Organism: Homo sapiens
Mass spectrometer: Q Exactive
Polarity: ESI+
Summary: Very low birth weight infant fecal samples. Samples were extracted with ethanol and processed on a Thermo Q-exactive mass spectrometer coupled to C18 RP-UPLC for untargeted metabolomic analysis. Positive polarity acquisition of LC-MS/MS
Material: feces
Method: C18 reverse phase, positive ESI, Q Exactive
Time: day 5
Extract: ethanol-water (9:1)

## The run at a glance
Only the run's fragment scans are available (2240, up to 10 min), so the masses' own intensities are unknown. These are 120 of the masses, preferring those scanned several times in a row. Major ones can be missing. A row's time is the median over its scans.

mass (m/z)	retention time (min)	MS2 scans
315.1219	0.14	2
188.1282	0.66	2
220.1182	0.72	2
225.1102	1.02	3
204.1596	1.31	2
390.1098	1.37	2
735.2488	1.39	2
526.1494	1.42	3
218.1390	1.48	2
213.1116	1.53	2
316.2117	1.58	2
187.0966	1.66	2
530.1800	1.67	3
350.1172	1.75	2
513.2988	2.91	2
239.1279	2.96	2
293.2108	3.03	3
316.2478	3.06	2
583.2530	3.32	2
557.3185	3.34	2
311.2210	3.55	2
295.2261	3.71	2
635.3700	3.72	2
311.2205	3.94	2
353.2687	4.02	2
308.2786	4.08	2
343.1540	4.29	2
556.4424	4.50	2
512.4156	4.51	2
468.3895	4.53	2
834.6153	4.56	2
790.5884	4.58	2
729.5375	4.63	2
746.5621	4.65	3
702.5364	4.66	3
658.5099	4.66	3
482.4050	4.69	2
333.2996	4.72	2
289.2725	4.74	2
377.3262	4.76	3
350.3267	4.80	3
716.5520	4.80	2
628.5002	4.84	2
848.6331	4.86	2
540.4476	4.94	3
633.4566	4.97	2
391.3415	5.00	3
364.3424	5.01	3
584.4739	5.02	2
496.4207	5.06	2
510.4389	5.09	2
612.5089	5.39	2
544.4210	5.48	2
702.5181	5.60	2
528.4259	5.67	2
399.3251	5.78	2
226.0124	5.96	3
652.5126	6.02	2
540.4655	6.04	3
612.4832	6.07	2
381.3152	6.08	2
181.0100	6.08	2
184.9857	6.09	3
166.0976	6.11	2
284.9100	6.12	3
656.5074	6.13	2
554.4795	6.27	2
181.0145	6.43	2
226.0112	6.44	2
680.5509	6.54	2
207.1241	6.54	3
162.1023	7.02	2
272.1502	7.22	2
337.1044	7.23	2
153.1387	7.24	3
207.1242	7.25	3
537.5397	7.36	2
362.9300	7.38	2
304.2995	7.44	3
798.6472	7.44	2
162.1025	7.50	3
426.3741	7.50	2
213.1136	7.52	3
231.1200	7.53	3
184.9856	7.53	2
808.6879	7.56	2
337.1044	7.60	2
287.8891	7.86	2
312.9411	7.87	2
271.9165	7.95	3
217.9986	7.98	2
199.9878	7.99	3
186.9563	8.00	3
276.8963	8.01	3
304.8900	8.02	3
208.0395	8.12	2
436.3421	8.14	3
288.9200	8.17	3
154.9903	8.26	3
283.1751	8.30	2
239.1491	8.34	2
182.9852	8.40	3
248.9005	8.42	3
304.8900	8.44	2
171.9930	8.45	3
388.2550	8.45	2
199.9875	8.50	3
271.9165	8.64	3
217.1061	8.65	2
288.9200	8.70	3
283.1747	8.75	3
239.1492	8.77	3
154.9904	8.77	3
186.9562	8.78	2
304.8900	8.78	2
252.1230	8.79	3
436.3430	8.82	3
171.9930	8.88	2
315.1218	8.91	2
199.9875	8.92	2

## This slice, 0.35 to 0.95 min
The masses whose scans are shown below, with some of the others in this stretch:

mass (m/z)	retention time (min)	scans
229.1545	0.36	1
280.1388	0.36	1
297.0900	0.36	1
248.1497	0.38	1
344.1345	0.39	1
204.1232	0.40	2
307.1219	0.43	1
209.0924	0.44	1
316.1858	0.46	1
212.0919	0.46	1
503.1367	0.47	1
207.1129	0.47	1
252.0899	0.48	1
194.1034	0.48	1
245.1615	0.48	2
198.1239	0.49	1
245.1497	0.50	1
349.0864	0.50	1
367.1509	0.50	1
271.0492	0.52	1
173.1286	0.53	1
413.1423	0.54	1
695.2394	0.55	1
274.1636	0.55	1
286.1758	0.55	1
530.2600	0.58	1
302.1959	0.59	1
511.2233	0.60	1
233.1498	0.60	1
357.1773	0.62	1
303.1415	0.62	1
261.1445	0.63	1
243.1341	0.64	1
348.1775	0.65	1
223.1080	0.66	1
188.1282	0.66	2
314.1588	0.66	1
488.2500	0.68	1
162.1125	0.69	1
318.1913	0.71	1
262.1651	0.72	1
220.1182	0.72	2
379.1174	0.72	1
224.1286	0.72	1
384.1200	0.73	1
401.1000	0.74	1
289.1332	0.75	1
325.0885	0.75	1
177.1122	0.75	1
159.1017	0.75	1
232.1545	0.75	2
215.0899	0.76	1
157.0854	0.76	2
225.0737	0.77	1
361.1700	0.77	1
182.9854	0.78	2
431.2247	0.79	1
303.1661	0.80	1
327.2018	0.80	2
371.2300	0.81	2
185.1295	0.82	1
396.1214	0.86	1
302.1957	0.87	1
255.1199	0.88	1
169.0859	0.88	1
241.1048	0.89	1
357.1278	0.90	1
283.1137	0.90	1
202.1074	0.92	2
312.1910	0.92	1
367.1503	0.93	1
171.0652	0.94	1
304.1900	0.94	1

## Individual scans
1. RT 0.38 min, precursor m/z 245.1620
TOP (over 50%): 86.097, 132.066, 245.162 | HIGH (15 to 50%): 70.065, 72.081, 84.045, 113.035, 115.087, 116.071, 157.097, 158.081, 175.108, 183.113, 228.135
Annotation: Precursor loses NH3 to 228.135. Likely formula C10H20N4O3 ([M+H]+, ion C10H21N4O3+). A better scan would help confirm this. Confidence 0.78.
Ranked candidates for C10H20N4O3 [M+H]+:
  CN=C(NC)NCCCC(NC(C)=O)C(=O)O (in silico), p=16%
  not listed, p=84%

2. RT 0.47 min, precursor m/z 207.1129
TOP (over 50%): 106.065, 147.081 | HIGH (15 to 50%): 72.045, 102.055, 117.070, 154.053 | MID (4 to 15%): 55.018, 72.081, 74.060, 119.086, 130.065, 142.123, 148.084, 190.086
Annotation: The ion is C11H15N2O2+. Confidence 0.97.

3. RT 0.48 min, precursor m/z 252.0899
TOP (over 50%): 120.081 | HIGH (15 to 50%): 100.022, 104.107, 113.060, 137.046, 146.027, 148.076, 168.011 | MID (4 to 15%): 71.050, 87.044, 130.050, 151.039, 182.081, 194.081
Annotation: [M+H]+ of C9H17NO5S, probably N-Acetyl-S- (3,4-dihydroxybutyl)-cysteine, CC(=O)NC(CSCCC(O)CO)C(=O)O. Confidence 0.70.
Ranked candidates for C9H17NO5S [M+H]+:
  N-Acetyl-S- (3,4-dihydroxybutyl)-cysteine, CC(=O)NC(CSCCC(O)CO)C(=O)O, p=70%
  not listed, p=30%

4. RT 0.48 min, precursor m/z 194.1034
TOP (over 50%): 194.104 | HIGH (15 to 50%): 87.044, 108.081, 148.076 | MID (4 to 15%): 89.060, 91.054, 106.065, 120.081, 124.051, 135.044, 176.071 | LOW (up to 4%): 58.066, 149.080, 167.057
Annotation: Best ion formula, uncertain: C8H12N5O+. This spectrum alone may not be enough to confirm it.

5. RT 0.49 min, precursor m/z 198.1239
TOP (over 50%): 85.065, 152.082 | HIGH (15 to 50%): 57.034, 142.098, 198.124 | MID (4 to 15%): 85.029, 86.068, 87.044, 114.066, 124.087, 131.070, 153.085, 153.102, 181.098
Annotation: Best ion formula, uncertain: C9H16N3O2+. Confidence 0.86.

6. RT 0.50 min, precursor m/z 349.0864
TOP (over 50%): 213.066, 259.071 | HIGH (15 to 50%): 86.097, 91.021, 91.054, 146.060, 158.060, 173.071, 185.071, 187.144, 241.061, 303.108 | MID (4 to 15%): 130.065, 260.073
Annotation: Best ion formula, uncertain: C16H17N2O5S+. Another ion of the same compound would help confirm this. Confidence 0.56.

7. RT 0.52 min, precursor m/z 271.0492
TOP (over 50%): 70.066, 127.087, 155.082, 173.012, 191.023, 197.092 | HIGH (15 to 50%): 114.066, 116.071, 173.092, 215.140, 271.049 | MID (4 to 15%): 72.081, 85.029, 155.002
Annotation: Small ions: 155.082 C7H11N2O2+, 127.087 C6H11N2O+, 116.071 C5H10NO2+, 85.029 C4H5O2+, 70.066 C4H8N+. Often a marker: 70.066 (proline immonium); isomers are possible. Candidate ion formulas, none certain: C9H11N4O4S+ 0.49. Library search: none.

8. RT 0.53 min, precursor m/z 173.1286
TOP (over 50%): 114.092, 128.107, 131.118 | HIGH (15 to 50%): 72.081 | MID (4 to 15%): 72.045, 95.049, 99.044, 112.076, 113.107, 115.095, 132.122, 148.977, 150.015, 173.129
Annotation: Losses: CH3NO (formamide (or NH3 + CO)) to 128.107. [M+H]+ of N-(4-acetamidobutyl)acetamide (C8H16N2O2); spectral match. CC(=O)NCCCCNC(C)=O

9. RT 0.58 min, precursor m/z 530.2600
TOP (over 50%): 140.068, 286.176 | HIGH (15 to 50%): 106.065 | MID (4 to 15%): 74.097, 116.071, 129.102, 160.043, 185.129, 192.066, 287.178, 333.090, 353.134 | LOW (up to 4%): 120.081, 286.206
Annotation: Small ions: 129.102 C6H13N2O+, 116.071 C5H10NO2+, 106.065 C7H8N+, 74.097 C4H12N+. No formula scored well. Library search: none.

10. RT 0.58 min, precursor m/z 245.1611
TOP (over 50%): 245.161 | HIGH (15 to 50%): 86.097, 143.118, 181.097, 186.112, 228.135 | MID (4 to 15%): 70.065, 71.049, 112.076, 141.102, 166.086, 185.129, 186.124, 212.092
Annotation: Likely formula C10H20N4O3 ([M+H]+, ion C10H21N4O3+). Confidence 0.83.
Ranked candidates for C10H20N4O3 [M+H]+:
  CCOC(=O)C(CCCN=C(N)N)NC(C)=O, p=14%
  not listed, p=86%

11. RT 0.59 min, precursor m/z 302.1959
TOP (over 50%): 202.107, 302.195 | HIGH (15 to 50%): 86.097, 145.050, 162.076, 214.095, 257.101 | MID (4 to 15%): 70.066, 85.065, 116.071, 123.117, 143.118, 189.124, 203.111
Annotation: Best ion formula, uncertain: C15H28NO5+. Confidence 0.61.
Ranked candidates for C15H27NO5 [M+H]+:
  CC1(C)CC(O)CC(C)(C)N1CCOC(=O)CCC(=O)O, p=20%
  CC1(C)CC(O)CC(C)(C)N1C(CCCC(=O)O)C(=O)O (in silico), p=9%
  CC1(C)CC(O)CC(C)(C)N1CCOC(=O)CCOC=O, p=4%
  not listed, p=67%

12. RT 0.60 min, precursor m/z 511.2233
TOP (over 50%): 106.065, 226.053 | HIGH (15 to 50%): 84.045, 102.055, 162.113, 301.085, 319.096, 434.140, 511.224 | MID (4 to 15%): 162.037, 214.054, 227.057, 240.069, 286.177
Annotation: Small ions: 162.113 C7H16NO3+, 106.065 C7H8N+, 102.055 C4H8NO2+, 84.045 C4H6NO+. Often a marker: 84.045 (glutamate or glutamine fragment); isomers are possible. No formula scored well. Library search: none.

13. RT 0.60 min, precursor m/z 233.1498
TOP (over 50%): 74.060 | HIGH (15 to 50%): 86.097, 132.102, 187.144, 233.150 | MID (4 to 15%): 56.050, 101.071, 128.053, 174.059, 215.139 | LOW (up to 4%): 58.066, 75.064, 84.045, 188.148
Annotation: Precursor loses CH2O2 to 187.144. Peaks explained: 132.102 C6H14NO2+, 74.060 C3H8NO+. Likely formula C10H20N2O4 ([M+H]+, ion C10H21N2O4+). Confidence 0.97. Class: Carboxylic acids and derivatives.

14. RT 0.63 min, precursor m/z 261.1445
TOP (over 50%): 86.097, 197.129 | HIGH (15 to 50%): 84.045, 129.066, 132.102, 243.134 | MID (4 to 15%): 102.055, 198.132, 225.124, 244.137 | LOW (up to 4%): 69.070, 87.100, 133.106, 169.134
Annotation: Likely formula C11H20N2O5 ([M+H]+, ion C11H21N2O5+). Confidence 0.99. Class: Carboxylic acids and derivatives.
Ranked candidates for C11H20N2O5 [M+H]+:
  glutamylisoleucine, CCC(C)C(NC(=O)C(N)CCC(=O)O)C(=O)O, p=43%
  Glu-Leu, CC(C)CC(NC(=O)C(N)CCC(=O)O)C(=O)O, p=3%
  gamma-Glu-Ile, CCC(C)C(NC(=O)CCC(N)C(=O)O)C(=O)O, p=3%
  not listed, p=51%

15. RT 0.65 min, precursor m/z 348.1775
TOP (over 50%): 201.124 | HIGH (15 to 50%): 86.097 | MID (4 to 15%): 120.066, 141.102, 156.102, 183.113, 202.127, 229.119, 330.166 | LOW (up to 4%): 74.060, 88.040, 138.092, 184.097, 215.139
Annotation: Assigned product ions: 201.124 C9H17N2O3+, 86.097 C5H12N+. Likely formula C14H25N3O7 ([M+H]+, ion C14H26N3O7+). Confidence 0.98.
Ranked candidates for C14H25N3O7 [M+H]+:
  Asp-Leu-Thr, CC(C)CC(NC(=O)C(N)CC(=O)O)C(=O)NC(C(=O)O)C(C)O, p=20%
  Asp-Ile-Thr, CCC(C)C(NC(=O)C(N)CC(=O)O)C(=O)NC(C(=O)O)C(C)O, p=13%
  not listed, p=67%

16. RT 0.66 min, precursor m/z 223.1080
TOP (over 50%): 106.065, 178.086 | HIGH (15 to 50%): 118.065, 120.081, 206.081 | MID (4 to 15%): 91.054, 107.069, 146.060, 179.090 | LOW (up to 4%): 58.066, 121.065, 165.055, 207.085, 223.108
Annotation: Fragments: 178.086 C10H12NO2+, 106.065 C7H8N+. Likely formula C11H14N2O3 ([M+H]+, ion C11H15N2O3+). Confidence 0.95. Class: Carboxylic acids and derivatives.

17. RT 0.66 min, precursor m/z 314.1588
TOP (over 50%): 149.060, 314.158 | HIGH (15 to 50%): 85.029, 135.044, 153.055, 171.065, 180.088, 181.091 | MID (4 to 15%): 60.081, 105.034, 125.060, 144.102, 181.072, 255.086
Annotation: Best ion formula, uncertain: C15H24NO6+. Confidence 0.55.

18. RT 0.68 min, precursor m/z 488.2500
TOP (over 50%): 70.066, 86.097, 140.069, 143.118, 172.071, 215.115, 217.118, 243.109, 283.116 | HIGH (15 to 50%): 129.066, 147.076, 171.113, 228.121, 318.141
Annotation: Small ions: 172.071 C6H10N3O3+, 143.118 C7H15N2O+, 129.066 C5H9N2O2+, 86.097 C5H12N+, 70.066 C4H8N+. Often a marker: 86.097 (leucine or isoleucine immonium), 70.066 (proline immonium); isomers are possible. Candidate ion formulas, none certain: C24H34N5O6+ 0.24. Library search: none.

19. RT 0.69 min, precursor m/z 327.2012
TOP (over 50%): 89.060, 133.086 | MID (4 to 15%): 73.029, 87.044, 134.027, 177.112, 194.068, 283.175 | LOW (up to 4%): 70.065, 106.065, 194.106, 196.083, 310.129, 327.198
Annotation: Peaks explained: 133.086 C6H13O3+, 89.060 C4H9O2+. Tentatively heptaethylene glycol, OCCOCCOCCOCCOCCOCCOCCO (C14H30O8, [M+H]+). Confidence 0.57. Class: Organooxygen compounds.
Ranked candidates for C14H30O8 [M+H]+:
  heptaethylene glycol, OCCOCCOCCOCCOCCOCCOCCO, p=57%
  not listed, p=43%

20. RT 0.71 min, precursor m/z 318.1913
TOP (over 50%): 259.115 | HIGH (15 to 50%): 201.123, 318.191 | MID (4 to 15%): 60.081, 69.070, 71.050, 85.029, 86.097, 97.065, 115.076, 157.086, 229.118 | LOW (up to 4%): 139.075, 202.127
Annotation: Assigned product ions: 115.076 C6H11O2+, 86.097 C5H12N+, 85.029 C4H5O2+. The ion is C15H28NO6+.

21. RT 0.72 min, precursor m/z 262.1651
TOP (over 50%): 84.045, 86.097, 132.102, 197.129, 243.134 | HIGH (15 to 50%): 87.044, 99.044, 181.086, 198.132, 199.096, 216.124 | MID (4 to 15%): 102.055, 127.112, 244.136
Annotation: Precursor loses C2H6O to 216.124. Best ion formula, uncertain: C12H24NO5+. A better scan would help confirm this. Confidence 0.84.

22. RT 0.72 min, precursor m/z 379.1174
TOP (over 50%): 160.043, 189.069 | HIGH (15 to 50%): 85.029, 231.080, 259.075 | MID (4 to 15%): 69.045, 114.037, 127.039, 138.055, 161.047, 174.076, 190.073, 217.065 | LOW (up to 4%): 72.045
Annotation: Small ions: 85.029 C4H5O2+, 69.045 C3H5N2+. Candidate ion formulas, none certain: C14H23N2O8S+ 0.20. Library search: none.

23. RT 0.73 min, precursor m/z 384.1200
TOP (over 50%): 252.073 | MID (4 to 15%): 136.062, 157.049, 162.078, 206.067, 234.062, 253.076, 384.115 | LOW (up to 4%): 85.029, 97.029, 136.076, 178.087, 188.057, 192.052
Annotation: Small ions: 162.078 C7H8N5+, 136.062 C5H6N5+. No formula scored well. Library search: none.

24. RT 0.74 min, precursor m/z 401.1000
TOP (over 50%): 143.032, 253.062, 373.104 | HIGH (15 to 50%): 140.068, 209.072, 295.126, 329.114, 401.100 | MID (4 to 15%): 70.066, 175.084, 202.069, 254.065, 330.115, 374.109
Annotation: Precursor loses CO to 373.104. Small ions: 70.066 C4H8N+. No formula scored well. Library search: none.

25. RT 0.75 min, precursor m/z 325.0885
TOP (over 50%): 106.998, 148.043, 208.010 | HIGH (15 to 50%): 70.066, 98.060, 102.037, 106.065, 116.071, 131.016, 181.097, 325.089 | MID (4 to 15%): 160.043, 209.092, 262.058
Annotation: Fragments: 208.010 C6H10NO3S2+, 148.043 C5H10NO2S+, 116.071 C5H10NO2+, 70.066 C4H8N+. Likely formula C11H20N2O5S2 ([M+H]+, ion C11H21N2O5S2+). Confidence 0.94. Class: Carboxylic acids and derivatives.
Ranked candidates for C11H20N2O5S2 [M+H]+:
  CC(C)(SSC(C)(C)C(NC=O)C(=O)O)C(N)C(=O)O (in silico), p=20%
  not listed, p=80%

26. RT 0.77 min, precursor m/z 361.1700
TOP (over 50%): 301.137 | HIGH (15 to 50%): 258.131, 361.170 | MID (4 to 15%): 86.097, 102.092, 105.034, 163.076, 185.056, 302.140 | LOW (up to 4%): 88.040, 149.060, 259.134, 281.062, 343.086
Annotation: Small ions: 102.092 C5H12NO+, 86.097 C5H12N+. No formula scored well. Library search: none.

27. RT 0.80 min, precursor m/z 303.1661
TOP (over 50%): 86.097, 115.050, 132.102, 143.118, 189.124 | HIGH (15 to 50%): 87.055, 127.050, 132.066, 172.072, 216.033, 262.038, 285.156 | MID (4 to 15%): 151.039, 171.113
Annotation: Likely formula C12H22N4O5 ([M+H]+, ion C12H23N4O5+). Confidence 0.96. Class: Polypeptides.
Ranked candidates for C12H22N4O5 [M+H]+:
  CC(C)CC(NC(=O)CNC(=O)CNC(=O)CN)C(=O)O, p=13%
  not listed, p=87%

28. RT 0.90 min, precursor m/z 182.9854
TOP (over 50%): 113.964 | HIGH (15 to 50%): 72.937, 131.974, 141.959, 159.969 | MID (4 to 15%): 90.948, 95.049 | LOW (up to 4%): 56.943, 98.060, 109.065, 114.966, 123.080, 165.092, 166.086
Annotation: Likely inorganic or metal-containing ion. Confidence 0.80.

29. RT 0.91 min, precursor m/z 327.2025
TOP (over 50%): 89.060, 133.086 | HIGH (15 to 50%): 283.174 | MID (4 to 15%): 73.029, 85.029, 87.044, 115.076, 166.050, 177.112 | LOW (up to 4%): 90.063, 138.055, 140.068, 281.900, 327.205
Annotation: Assigned product ions: 283.174 C12H27O7+, 133.086 C6H13O3+, 89.060 C4H9O2+. Tentatively heptaethylene glycol, OCCOCCOCCOCCOCCOCCOCCO (C14H30O8, [M+H]+). Confidence 0.58. Class: Organooxygen compounds.
Ranked candidates for C14H30O8 [M+H]+:
  heptaethylene glycol, OCCOCCOCCOCCOCCOCCOCCO, p=58%
  not listed, p=42%

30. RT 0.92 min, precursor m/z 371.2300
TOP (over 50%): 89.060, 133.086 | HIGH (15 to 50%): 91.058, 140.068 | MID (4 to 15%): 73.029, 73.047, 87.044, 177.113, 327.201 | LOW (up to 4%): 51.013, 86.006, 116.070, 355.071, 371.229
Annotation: Tentatively Octaethylene glycol, OCCOCCOCCOCCOCCOCCOCCOCCO (C16H34O9, [M+H]+). Confidence 0.51. Class: Organooxygen compounds.
Ranked candidates for C16H34O9 [M+H]+:
  Octaethylene glycol, OCCOCCOCCOCCOCCOCCOCCOCCO, p=51%
  not listed, p=49%

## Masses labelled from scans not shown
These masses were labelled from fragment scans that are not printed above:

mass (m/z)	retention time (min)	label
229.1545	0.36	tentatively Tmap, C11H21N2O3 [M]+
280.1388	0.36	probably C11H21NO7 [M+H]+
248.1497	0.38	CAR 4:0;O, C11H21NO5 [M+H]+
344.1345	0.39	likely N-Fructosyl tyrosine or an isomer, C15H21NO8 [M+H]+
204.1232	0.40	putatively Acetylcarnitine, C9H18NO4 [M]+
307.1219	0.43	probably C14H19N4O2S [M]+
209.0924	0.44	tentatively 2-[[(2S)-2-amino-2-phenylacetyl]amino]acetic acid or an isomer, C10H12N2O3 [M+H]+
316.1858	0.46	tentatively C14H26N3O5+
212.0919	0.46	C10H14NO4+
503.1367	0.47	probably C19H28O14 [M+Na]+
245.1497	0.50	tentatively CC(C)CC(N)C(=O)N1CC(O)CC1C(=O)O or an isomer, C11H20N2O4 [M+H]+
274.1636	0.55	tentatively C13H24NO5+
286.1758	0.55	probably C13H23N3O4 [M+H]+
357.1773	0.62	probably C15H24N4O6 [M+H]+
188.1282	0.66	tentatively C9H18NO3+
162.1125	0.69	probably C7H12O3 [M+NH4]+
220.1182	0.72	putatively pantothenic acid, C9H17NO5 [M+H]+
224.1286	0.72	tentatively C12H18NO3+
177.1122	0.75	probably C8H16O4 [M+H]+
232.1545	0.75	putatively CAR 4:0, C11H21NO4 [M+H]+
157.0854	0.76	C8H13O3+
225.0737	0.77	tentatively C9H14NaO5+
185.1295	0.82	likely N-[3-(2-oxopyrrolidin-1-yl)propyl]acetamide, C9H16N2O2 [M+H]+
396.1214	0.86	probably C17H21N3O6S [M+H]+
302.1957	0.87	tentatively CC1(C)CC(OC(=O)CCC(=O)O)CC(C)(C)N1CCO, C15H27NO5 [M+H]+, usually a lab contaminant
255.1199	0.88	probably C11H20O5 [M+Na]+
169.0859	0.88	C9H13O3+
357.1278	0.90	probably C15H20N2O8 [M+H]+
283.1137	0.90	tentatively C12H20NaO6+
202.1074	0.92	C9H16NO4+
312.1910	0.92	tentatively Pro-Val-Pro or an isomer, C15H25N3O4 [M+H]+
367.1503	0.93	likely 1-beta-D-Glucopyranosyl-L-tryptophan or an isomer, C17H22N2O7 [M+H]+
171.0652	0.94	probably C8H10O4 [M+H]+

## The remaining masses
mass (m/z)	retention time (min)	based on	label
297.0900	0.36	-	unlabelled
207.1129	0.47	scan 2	C11H15N2O2+
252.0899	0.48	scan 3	likely N-Acetyl-S- (3,4-dihydroxybutyl)-cysteine, C9H17NO5S [M+H]+
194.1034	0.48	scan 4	tentatively C8H12N5O+
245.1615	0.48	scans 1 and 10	probably C10H20N4O3 [M+H]+
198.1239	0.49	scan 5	tentatively C9H16N3O2+
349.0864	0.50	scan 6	tentatively C16H17N2O5S+
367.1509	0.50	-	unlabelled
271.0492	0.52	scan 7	unlabelled
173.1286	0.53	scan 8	putatively N-(4-acetamidobutyl)acetamide, C8H16N2O2 [M+H]+
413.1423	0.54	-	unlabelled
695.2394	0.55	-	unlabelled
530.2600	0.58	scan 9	unlabelled
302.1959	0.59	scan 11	tentatively C15H28NO5+
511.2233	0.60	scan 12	unlabelled
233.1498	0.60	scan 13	probably C10H20N2O4 [M+H]+
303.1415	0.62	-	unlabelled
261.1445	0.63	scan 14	probably C11H20N2O5 [M+H]+
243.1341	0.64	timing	probably [M+H-H2O]+ of the molecule that gives 261.1445 (C11H20N2O5)
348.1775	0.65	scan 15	probably C14H25N3O7 [M+H]+
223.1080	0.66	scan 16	probably C11H14N2O3 [M+H]+
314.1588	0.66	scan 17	tentatively C15H24NO6+
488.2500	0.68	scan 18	unlabelled
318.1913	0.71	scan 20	probably C15H28NO6+
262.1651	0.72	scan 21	tentatively C12H24NO5+
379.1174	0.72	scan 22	unlabelled
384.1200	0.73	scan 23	unlabelled
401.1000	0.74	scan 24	unlabelled
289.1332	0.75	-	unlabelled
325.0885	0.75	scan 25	probably C11H20N2O5S2 [M+H]+
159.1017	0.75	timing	probably [M+H-H2O]+ of the molecule that gives 177.1122 (C8H16O4)
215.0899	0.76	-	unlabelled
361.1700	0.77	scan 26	unlabelled
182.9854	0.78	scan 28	probably an inorganic or metal-containing ion
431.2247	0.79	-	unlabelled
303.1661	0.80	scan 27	probably C12H22N4O5 [M+H]+
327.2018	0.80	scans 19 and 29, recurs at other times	tentatively heptaethylene glycol, C14H30O8 [M+H]+, usually a lab contaminant (perhaps background, or a peak's tail)
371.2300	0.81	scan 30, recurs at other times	tentatively Octaethylene glycol, C16H34O9 [M+H]+, usually a lab contaminant (perhaps background, or a peak's tail)
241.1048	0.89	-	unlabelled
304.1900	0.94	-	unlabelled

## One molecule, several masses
- At 0.63 min, 2 masses probably come from one molecule, C11H20N2O5: 261.1445 [M+H]+ and 243.1341 [M+H-H2O]+.
- At 0.75 min, 2 masses probably come from one molecule, C8H16O4: 177.1122 [M+H]+ and 159.1017 [M+H-H2O]+.